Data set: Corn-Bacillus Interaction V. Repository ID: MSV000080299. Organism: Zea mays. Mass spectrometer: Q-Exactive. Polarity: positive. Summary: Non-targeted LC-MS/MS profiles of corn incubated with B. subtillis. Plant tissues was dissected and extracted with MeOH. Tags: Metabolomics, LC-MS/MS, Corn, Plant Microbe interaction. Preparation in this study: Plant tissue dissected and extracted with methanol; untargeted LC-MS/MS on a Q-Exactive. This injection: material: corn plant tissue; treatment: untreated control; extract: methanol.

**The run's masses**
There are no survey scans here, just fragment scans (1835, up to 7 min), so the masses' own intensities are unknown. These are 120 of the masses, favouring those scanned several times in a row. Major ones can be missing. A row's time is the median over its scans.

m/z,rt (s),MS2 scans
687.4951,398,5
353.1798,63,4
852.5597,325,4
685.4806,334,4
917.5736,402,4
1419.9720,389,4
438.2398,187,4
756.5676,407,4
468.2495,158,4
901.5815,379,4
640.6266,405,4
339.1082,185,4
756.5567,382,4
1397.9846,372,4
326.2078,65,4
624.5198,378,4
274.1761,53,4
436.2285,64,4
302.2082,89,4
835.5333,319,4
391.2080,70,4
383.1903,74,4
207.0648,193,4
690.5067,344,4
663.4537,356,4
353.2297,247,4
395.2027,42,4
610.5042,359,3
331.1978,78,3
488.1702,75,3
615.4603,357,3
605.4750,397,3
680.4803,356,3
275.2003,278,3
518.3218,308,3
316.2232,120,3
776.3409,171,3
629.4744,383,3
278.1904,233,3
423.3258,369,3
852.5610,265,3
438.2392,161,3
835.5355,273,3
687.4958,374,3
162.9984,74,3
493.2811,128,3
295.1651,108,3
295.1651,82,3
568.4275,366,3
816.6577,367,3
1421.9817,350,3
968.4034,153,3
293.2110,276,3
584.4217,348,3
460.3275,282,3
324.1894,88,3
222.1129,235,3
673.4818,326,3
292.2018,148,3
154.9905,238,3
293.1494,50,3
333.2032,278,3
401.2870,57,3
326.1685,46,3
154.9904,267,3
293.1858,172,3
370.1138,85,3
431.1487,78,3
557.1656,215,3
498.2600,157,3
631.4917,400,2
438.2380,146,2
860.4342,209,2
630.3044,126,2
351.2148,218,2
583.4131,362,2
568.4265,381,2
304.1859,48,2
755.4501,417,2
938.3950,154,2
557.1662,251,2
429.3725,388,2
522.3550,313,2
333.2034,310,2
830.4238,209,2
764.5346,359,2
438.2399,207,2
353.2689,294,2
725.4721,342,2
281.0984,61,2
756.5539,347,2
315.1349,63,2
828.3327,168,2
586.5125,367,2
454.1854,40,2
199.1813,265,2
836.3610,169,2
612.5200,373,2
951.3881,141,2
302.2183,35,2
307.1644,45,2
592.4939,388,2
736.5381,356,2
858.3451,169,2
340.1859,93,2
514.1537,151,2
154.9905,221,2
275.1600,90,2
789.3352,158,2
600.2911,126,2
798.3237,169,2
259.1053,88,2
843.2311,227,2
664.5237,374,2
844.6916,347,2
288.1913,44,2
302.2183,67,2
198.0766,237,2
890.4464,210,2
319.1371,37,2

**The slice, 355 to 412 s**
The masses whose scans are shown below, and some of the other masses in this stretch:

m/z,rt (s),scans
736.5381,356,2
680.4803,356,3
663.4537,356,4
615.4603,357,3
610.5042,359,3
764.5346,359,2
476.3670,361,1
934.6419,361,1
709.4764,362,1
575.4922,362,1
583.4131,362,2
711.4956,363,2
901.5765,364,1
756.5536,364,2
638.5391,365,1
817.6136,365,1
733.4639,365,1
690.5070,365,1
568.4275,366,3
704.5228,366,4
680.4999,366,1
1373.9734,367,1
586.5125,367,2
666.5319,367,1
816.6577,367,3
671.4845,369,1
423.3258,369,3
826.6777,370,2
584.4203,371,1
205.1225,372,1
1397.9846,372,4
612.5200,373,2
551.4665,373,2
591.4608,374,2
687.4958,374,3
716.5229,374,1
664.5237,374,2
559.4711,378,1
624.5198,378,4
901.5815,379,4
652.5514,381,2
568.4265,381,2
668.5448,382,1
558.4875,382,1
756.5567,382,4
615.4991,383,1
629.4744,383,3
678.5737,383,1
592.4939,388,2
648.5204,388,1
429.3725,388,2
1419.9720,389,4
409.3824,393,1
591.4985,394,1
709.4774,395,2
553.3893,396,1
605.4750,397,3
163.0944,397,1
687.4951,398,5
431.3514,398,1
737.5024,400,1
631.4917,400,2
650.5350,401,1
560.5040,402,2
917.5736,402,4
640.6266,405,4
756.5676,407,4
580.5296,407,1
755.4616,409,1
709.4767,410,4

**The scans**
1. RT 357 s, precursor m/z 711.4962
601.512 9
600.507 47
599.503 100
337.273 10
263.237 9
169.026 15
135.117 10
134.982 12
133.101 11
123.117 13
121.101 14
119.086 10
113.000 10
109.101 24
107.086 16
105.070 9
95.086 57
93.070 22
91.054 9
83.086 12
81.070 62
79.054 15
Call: [M+H]+ of C40H71O8P; a weak lead is CCCCCC=CCC=CCCCCCCCC(=O)OCC(COP(=O)(O)OC)OC(=O)CCCCCCCC=CCC=CCCCCC or something close to it. Class: Glycerophospholipids.
Annotated peaks: 79.054: C6H7+; 81.070: C6H9+; 83.086: C6H11+; 91.054: C7H7+; 93.070: C7H9+; 95.086: C7H11+; 105.070: C8H9+; 107.086: C8H11+; 109.101: C8H13+; 113.000: CH6O4P+; 119.086: C9H11+; 121.101: C9H13+; 123.117: C9H15+; 133.101: C10H13+; 135.117: C10H15+; 169.026: C4H10O5P+; 263.237: C18H31O+; 337.273: C21H37O3+; 599.503: C39H67O4+ loss of CH5O4P

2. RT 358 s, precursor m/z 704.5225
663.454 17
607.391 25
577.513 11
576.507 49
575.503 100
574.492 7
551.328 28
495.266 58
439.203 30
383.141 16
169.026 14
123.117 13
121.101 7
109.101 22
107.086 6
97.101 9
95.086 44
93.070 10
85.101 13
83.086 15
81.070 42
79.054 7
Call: [M+NH4]+ of C38H71O8P; a weak lead is CCCCC=CCC=CCCCCCCCC(=O)OC(COC(=O)CCCCCCCCCCCCCCCC)COP(=O)(O)OC or something close to it.
Annotated peaks: 79.054: C6H7+; 81.070: C6H9+; 83.086: C6H11+; 85.101: C6H13+; 93.070: C7H9+; 95.086: C7H11+; 97.101: C7H13+; 107.086: C8H11+; 109.101: C8H13+; 121.101: C9H13+; 123.117: C9H15+; 169.026: C4H10O5P+; 574.492: C33H69NO4P+ loss of C5H6O4; 575.503: C37H67O4+

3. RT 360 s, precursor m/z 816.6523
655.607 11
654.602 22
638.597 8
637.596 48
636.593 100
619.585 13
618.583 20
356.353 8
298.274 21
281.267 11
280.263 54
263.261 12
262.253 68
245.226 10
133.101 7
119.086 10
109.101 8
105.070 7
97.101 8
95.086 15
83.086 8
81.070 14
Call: C46H90NO10+; most likely C46H89NO10 as [M+H]+. No structure assigned.
Annotated peaks: 81.070: C6H9+; 83.086: C6H11+; 95.086: C7H11+; 97.101: C7H13+; 105.070: C8H9+; 109.101: C8H13+; 119.086: C9H11+; 133.101: C10H13+; 245.226: C18H29+; 262.253: C18H32N+; 280.263: C18H34NO+; 298.274: C18H36NO2+; 356.353: C22H46NO2+; 618.583: C40H76NO3+ loss of C6H14O7; 619.585: C44H75O+; 636.593: C40H78NO4+ loss of C6H12O6; 654.602: C40H80NO5+ loss of C6H10O5

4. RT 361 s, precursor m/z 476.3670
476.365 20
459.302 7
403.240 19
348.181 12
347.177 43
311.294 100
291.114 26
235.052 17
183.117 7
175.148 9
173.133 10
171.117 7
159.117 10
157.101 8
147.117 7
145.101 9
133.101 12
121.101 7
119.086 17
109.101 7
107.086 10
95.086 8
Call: Small ions: 173.133 C13H17+, 171.117 C13H15+, 159.117 C12H15+, 157.101 C12H13+, 147.117 C11H15+, 145.101 C11H13+, 133.101 C10H13+, 121.101 C9H13+, 119.086 C9H11+, 109.101 C8H13+, 107.086 C8H11+, 95.086 C7H11+.

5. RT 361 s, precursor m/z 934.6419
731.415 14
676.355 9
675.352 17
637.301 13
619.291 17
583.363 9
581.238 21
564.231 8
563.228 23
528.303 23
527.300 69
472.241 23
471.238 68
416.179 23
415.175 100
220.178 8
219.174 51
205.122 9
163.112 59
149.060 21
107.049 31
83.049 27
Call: Likely CC(C)(C)c1cc(CCC(=O)OCC(CO)(COC(=O)CCc2cc(C(C)(C)C)c(O)c(C(C)(C)C)c2)COC(=O)CCc2cc(C(C)(C)C)c(O)c(C(C)(C)C)c2)cc(C(C)(C)C)c1O (C56H84O10, [M+NH4]+).
Ranked candidates for C56H84O10 [M+NH4]+: CC(C)(C)c1cc(CCC(=O)OCC(CO)(COC(=O)CCc2cc(C(C)(C)C)c(O)c(C(C)(C)C)c2)COC(=O)CCc2cc(C(C)(C)C)c(O)c(C(C)(C)C)c2)cc(C(C)(C)C)c1O 75%; something else 25%
Annotated peaks: 83.049: C5H7O+; 107.049: C7H7O+ hydroxybenzyl; 149.060: C9H9O2+; 163.112: C11H15O+; 205.122: C13H17O2+; 219.174: C15H23O+; 415.175: C23H27O7+; 471.238: C27H35O7+; 527.300: C31H43O7+; 581.238: C32H37O10+; 583.363: C35H51O7+; 637.301: C36H45O10+

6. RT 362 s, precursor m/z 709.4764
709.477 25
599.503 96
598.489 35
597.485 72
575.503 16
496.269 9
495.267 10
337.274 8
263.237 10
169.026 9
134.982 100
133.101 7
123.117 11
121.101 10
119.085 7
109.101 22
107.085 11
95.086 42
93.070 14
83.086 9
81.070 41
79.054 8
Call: C38H71NaO8P+; most likely C38H71O8P as [M+Na]+. No structure assigned.
Annotated peaks: 79.054: C6H7+; 81.070: C6H9+; 83.086: C6H11+; 93.070: C7H9+; 95.086: C7H11+; 107.085: C8H11+; 109.101: C8H13+; 119.085: C9H11+; 121.101: C9H13+; 123.117: C9H15+; 133.101: C10H13+; 134.982: CH5NaO4P+; 599.503: C37H68NaO4+ loss of CH3O4P; 709.477: C38H71NaO8P+ precursor

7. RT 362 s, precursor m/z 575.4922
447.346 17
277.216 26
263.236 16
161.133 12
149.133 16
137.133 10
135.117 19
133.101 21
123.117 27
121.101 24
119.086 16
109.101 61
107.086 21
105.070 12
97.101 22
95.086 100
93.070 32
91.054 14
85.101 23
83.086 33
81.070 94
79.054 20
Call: Small ions: 161.133 C12H17+, 149.133 C11H17+, 137.133 C10H17+, 135.117 C10H15+, 133.101 C10H13+, 123.117 C9H15+, 121.101 C9H13+, 119.086 C9H11+, 109.101 C8H13+, 107.086 C8H11+, 105.070 C8H9+, 97.101 C7H13+, 95.086 C7H11+, 93.070 C7H9+, 91.054 C7H7+, 85.101 C6H13+, 83.086 C6H11+, 81.070 C6H9+, 79.054 C6H7+.

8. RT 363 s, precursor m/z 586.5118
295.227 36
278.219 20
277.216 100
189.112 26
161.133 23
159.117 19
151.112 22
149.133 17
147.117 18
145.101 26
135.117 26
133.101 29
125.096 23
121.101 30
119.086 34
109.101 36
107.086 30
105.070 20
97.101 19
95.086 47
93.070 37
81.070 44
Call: Small ions: 161.133 C12H17+, 159.117 C12H15+, 149.133 C11H17+, 147.117 C11H15+, 145.101 C11H13+, 135.117 C10H15+, 133.101 C10H13+, 121.101 C9H13+, 119.086 C9H11+, 109.101 C8H13+, 107.086 C8H11+, 105.070 C8H9+, 97.101 C7H13+, 95.086 C7H11+, 93.070 C7H9+, 81.070 C6H9+.

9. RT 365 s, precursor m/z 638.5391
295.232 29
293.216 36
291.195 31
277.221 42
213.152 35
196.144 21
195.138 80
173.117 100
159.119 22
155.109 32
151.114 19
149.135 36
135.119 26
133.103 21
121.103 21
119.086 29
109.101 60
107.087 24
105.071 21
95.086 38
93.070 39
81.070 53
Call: Small ions: 119.086 C9H11+, 109.101 C8H13+, 107.087 C8H11+, 105.071 C8H9+, 95.086 C7H11+, 93.070 C7H9+, 81.070 C6H9+.

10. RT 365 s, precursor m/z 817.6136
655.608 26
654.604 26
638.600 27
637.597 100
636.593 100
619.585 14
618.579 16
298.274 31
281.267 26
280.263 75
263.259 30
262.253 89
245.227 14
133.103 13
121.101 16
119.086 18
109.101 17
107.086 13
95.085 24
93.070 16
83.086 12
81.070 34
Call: Small ions: 121.101 C9H13+, 119.086 C9H11+, 109.101 C8H13+, 107.086 C8H11+, 95.085 C7H11+, 93.070 C7H9+, 83.086 C6H11+, 81.070 C6H9+.

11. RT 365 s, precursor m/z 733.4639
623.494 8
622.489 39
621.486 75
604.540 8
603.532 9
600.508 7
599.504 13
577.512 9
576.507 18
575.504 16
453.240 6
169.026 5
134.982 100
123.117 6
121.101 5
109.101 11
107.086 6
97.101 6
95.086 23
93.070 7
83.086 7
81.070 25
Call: Small ions: 123.117 C9H15+, 121.101 C9H13+, 109.101 C8H13+, 107.086 C8H11+, 97.101 C7H13+, 95.086 C7H11+, 93.070 C7H9+, 83.086 C6H11+, 81.070 C6H9+.

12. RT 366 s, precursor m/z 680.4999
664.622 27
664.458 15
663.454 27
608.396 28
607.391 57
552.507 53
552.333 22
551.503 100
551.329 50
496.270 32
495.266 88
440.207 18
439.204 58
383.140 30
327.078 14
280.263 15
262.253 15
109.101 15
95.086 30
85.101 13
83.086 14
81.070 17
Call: Small ions: 109.101 C8H13+, 95.086 C7H11+, 85.101 C6H13+, 83.086 C6H11+, 81.070 C6H9+.

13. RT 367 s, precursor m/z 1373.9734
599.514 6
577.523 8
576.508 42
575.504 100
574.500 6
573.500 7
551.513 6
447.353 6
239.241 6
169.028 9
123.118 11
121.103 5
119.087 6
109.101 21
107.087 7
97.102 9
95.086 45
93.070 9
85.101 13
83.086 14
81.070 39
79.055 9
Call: Ion formula C76H143O16P2+; adduct and structure open. Another ion of the same compound would help confirm this. Some main peaks are unassigned, so the spectrum may be mixed.

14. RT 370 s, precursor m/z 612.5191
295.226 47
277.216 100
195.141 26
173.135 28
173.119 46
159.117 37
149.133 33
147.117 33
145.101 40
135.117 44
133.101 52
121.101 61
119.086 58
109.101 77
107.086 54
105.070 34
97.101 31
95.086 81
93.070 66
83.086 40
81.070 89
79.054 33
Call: Ion formula C36H70NO6+; adduct and structure open.
Annotated peaks: 79.054: C6H7+; 81.070: C6H9+; 83.086: C6H11+; 93.070: C7H9+; 95.086: C7H11+; 97.101: C7H13+; 105.070: C8H9+; 107.086: C8H11+; 109.101: C8H13+; 119.086: C9H11+; 121.101: C9H13+; 133.101: C10H13+; 135.117: C10H15+; 145.101: C11H13+; 147.117: C11H15+; 149.133: C11H17+; 159.117: C12H15+; 173.119: C12H15N+•; 277.216: C18H29O2+; 295.226: C18H31O3+

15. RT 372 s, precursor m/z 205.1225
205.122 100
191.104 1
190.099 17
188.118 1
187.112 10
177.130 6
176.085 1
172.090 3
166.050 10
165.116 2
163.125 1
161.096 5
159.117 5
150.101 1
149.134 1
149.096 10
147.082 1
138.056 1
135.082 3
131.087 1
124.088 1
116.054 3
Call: Ion formula C13H17O2+; adduct and structure open.
Ranked candidates for C13H16O2 [M+H]+: 2,5,7,8-tetramethyl-2H-chromen-6-ol, Cc1c(C)c2c(c(C)c1O)C=CC(C)O2 19%; something else 81%
Annotated peaks: 131.087: C10H11+ loss of C3H6O2; 149.096: C10H13O+ loss of C3H4O; 159.117: C12H15+ loss of CH2O2; 161.096: C11H13O+ loss of C2H4O; 187.112: C13H15O+ loss of H2O; 190.099: C12H14O2+•; 205.122: C13H17O2+ precursor

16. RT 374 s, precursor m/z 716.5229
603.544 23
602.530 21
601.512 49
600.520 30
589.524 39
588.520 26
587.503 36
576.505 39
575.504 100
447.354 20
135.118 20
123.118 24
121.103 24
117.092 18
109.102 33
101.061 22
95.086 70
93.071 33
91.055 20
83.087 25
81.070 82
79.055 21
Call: Ion formula C39H75NO8P+; adduct and structure open.
Annotated peaks: 79.055: C6H7+; 81.070: C6H9+; 83.087: C6H11+; 91.055: C7H7+; 93.071: C7H9+; 95.086: C7H11+; 109.102: C8H13+; 117.092: C6H13O2+; 575.504: C37H67O4+ loss of C2H8NO4P; 587.503: C38H67O4+; 602.530: C35H73NO4P+ loss of C4H2O4

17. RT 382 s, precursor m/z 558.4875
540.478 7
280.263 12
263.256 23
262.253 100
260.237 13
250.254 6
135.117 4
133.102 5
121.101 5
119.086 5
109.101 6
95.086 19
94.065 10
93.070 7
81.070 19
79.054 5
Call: C36H64NO3+; most likely C36H63NO3 as [M+H]+. No structure assigned.
Annotated peaks: 79.054: C6H7+; 81.070: C6H9+; 93.070: C7H9+; 94.065: C6H8N+; 95.086: C7H11+; 109.101: C8H13+; 119.086: C9H11+; 121.101: C9H13+; 133.102: C10H13+; 135.117: C10H15+; 250.254: C17H32N+; 260.237: C18H30N+; 262.253: C18H32N+; 280.263: C18H34NO+; 540.478: C36H62NO2+ loss of H2O

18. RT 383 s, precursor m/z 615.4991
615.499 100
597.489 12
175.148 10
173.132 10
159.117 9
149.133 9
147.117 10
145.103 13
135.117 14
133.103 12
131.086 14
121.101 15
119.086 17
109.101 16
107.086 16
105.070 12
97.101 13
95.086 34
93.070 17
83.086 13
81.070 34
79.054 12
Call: Ion formula C39H67O5+; adduct and structure open.
Annotated peaks: 79.054: C6H7+; 81.070: C6H9+; 83.086: C6H11+; 93.070: C7H9+; 95.086: C7H11+; 97.101: C7H13+; 105.070: C8H9+; 107.086: C8H11+; 109.101: C8H13+; 119.086: C9H11+; 121.101: C9H13+; 131.086: C10H11+; 135.117: C10H15+; 147.117: C11H15+; 149.133: C11H17+; 159.117: C12H15+; 173.132: C13H17+; 175.148: C13H19+; 597.489: C39H65O4+ loss of H2O; 615.499: C39H67O5+ precursor

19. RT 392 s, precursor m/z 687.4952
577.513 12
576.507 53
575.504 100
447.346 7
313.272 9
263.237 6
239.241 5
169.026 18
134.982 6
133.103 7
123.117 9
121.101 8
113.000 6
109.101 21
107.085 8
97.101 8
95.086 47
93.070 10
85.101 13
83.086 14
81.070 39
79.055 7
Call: C38H72O8P+; most likely C38H71O8P as [M+H]+. No structure assigned.
Annotated peaks: 79.055: C6H7+; 81.070: C6H9+; 83.086: C6H11+; 85.101: C6H13+; 93.070: C7H9+; 95.086: C7H11+; 97.101: C7H13+; 107.085: C8H11+; 109.101: C8H13+; 113.000: CH6O4P+; 121.101: C9H13+; 123.117: C9H15+; 169.026: C4H10O5P+; 263.237: C18H31O+; 313.272: C19H37O3+; 447.346: C28H47O4+; 575.504: C37H67O4+ loss of CH5O4P

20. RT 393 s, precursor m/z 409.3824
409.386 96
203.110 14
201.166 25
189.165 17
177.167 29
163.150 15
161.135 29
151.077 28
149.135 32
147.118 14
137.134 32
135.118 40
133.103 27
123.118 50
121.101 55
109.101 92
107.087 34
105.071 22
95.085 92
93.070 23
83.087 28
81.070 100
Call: Ion formula C30H49+; adduct and structure open.
Annotated peaks: 81.070: C6H9+; 83.087: C6H11+; 93.070: C7H9+; 95.085: C7H11+; 105.071: C8H9+; 107.087: C8H11+; 109.101: C8H13+; 121.101: C9H13+; 189.165: C14H21+; 409.386: C30H49+ precursor

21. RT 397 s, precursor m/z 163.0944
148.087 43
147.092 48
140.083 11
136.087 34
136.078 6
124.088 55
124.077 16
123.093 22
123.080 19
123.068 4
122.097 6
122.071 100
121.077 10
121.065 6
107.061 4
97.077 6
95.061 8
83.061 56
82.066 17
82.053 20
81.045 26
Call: Small ions: 97.077 C5H9N2+, 95.061 C5H7N2+, 83.061 C4H7N2+, 82.066 C5H8N+, 81.045 C4H5N2+.

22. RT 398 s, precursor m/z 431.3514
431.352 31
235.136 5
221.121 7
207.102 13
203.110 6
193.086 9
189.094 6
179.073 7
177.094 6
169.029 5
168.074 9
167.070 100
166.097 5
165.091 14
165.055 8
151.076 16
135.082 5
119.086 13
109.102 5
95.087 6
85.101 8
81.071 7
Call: Ion formula C28H47O3+; adduct and structure open.
Ranked candidates for C28H46O3 [M+H]+: CC(=CCC1=C(O)C(C)=C(C)C(=O)C1=O)CCCC(C)CCCC(C)CCCC(C)C 12%; CC1=C(C)C2=C(CCC(C)(CCCC(C)CCCC(C)CCCC(C)C)O2)C(=O)C1=O 3%; Cc1c(O)cc2c(c1C)OC(C)(CCCC(C)CCCC(C)CCCC(C)C)CC2=O 3%; something else 82%
Annotated peaks: 81.071: C6H9+; 85.101: C6H13+; 119.086: C9H11+; 151.076: C9H11O2+; 165.055: C9H9O3+; 165.091: C10H13O2+; 167.070: C9H11O3+; 193.086: C11H13O3+; 207.102: C12H15O3+; 431.352: C28H47O3+ precursor

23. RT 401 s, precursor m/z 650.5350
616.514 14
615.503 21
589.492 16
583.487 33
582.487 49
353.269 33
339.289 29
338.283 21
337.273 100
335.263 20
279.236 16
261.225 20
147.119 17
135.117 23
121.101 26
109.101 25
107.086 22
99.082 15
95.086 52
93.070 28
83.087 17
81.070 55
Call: Ion formula probably C39H72NO6+. Another ion of the same compound would help confirm this.
Annotated peaks: 81.070: C6H9+; 83.087: C6H11+; 93.070: C7H9+; 95.086: C7H11+; 99.082: C6H11O+; 107.086: C8H11+; 109.101: C8H13+; 121.101: C9H13+; 135.117: C10H15+; 335.263: C24H33N+•; 337.273: C21H37O3+; 338.283: C24H36N+; 339.289: C21H39O3+; 353.269: C21H37O4+; 582.487: C38H64NO3+; 615.503: C39H67O5+ loss of H2O + NH3

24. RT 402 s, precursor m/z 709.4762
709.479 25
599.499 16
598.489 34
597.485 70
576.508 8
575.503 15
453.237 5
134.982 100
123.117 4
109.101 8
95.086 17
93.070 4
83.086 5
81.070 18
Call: C38H71NaO8P+; most likely C38H71O8P as [M+Na]+. No structure assigned.
Annotated peaks: 81.070: C6H9+; 83.086: C6H11+; 93.070: C7H9+; 95.086: C7H11+; 109.101: C8H13+; 123.117: C9H15+; 134.982: CH5NaO4P+; 453.237: C22H39NaO6P+; 599.499: C37H68NaO4+ loss of CH3O4P; 709.479: C38H71NaO8P+ precursor

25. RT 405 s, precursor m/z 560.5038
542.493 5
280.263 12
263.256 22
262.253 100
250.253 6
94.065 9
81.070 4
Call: C36H66NO3+; most likely C36H65NO3 as [M+H]+. No structure assigned.
Annotated peaks: 81.070: C6H9+; 94.065: C6H8N+; 250.253: C17H32N+; 262.253: C18H32N+; 280.263: C18H34NO+; 542.493: C36H64NO2+ loss of H2O

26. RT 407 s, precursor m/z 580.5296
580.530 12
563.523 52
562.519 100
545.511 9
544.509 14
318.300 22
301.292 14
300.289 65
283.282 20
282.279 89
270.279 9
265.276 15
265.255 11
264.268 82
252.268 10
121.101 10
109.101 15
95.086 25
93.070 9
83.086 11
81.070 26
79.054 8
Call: C36H70NO4+; most likely C36H69NO4 as [M+H]+. No structure assigned.
Annotated peaks: 79.054: C6H7+; 81.070: C6H9+; 83.086: C6H11+; 93.070: C7H9+; 95.086: C7H11+; 109.101: C8H13+; 121.101: C9H13+; 252.268: C17H34N+; 264.268: C18H34N+; 270.279: C17H36NO+; 282.279: C18H36NO+; 300.289: C18H38NO2+; 318.300: C18H40NO3+; 544.509: C36H66NO2+ loss of 2 H2O; 562.519: C36H68NO3+ loss of H2O; 580.530: C36H70NO4+ precursor

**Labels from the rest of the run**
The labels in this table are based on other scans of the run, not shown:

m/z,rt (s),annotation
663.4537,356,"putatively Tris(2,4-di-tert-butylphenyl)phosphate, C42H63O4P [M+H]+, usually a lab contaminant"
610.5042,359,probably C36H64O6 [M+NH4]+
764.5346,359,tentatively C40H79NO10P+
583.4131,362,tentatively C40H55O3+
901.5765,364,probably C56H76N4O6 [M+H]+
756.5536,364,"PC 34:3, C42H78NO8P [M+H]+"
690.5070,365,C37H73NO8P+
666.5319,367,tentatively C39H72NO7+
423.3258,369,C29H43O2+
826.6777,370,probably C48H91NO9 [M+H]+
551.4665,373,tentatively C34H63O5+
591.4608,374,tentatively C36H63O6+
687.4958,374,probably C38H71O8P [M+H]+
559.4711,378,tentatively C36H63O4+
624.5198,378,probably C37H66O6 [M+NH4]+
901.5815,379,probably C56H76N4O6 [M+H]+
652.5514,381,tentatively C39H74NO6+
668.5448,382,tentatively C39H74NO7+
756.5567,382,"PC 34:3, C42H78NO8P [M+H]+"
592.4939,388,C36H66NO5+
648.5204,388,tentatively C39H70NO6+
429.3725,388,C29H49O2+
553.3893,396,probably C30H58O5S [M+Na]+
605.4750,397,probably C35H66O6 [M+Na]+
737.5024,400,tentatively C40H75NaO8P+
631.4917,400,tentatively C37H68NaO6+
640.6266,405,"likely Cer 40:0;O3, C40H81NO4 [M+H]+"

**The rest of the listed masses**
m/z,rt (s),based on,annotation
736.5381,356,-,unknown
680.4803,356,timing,"probably [M+NH4]+ of the molecule that gives 663.4537 (putatively Tris(2,4-di-tert-butylphenyl)phosphate), usually a lab contaminant"
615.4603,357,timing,probably [M+Na]+ of the molecule that gives 610.5042 (C36H64O6)
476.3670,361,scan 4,unknown
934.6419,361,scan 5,"likely CC(C)(C)c1cc(CCC(=O)OCC(CO)(COC(=O)CCc2cc(C(C)(C)C)c(O)c(C(C)(C)C)c2)COC(=O)CCc2cc(C(C)(C)C)c(O)c(C(C)(C)C)c2)cc(C(C)(C)C)c1O, C56H84O10 [M+NH4]+, usually a lab contaminant"
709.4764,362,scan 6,probably C38H71O8P [M+Na]+
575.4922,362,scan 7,unknown
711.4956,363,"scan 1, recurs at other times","tentatively CCCCCC=CCC=CCCCCCCCC(=O)OCC(COP(=O)(O)OC)OC(=O)CCCCCCCC=CCC=CCCCCC or an isomer, C40H71O8P [M+H]+ (perhaps background, or a peak's tail)"
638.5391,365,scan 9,unknown
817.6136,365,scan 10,unknown
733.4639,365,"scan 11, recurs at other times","unknown (perhaps background, or a peak's tail)"
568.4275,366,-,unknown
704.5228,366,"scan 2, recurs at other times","tentatively CCCCC=CCC=CCCCCCCCC(=O)OC(COC(=O)CCCCCCCCCCCCCCCC)COP(=O)(O)OC or an isomer, C38H71O8P [M+NH4]+ (perhaps background, or a peak's tail)"
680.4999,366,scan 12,unknown
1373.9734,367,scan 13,probably C76H143O16P2+ (the spectrum may be mixed)
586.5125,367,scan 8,unknown
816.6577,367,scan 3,probably C46H89NO10 [M+H]+
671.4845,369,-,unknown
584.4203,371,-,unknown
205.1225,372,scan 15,C13H17O2+
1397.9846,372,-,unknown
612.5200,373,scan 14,C36H70NO6+
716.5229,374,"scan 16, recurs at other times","C39H75NO8P+ (perhaps background, or a peak's tail)"
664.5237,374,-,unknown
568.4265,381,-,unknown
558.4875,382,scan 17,probably C36H63NO3 [M+H]+
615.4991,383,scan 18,C39H67O5+
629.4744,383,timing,probably [M+Na]+ of the molecule that gives 624.5198 (C37H66O6)
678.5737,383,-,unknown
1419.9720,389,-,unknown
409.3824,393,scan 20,C30H49+
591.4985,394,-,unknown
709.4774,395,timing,probably [M+Na]+ of the molecule that gives 687.4951 (C38H71O8P)
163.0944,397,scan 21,unknown
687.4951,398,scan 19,probably C38H71O8P [M+H]+
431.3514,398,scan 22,C28H47O3+
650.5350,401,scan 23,tentatively C39H72NO6+
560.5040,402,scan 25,probably C36H65NO3 [M+H]+
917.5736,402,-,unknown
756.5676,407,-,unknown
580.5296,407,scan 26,probably C36H69NO4 [M+H]+
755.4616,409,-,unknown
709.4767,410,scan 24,probably C38H71O8P [M+Na]+

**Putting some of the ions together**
- At 356 s, 2 masses probably come from one molecule, putatively Tris(2,4-di-tert-butylphenyl)phosphate (C42H63O4P), usually a lab contaminant: 663.4537 [M+H]+ and 680.4803 [M+NH4]+.
- At 359 s, 2 masses probably come from one molecule, C36H64O6: 610.5042 [M+NH4]+ and 615.4603 [M+Na]+.
- At 378 s, 2 masses probably come from one molecule, C37H66O6: 624.5198 [M+NH4]+ and 629.4744 [M+Na]+.
- At 398 s, 2 masses probably come from one molecule, C38H71O8P: 687.4951 [M+H]+ and 709.4774 [M+Na]+.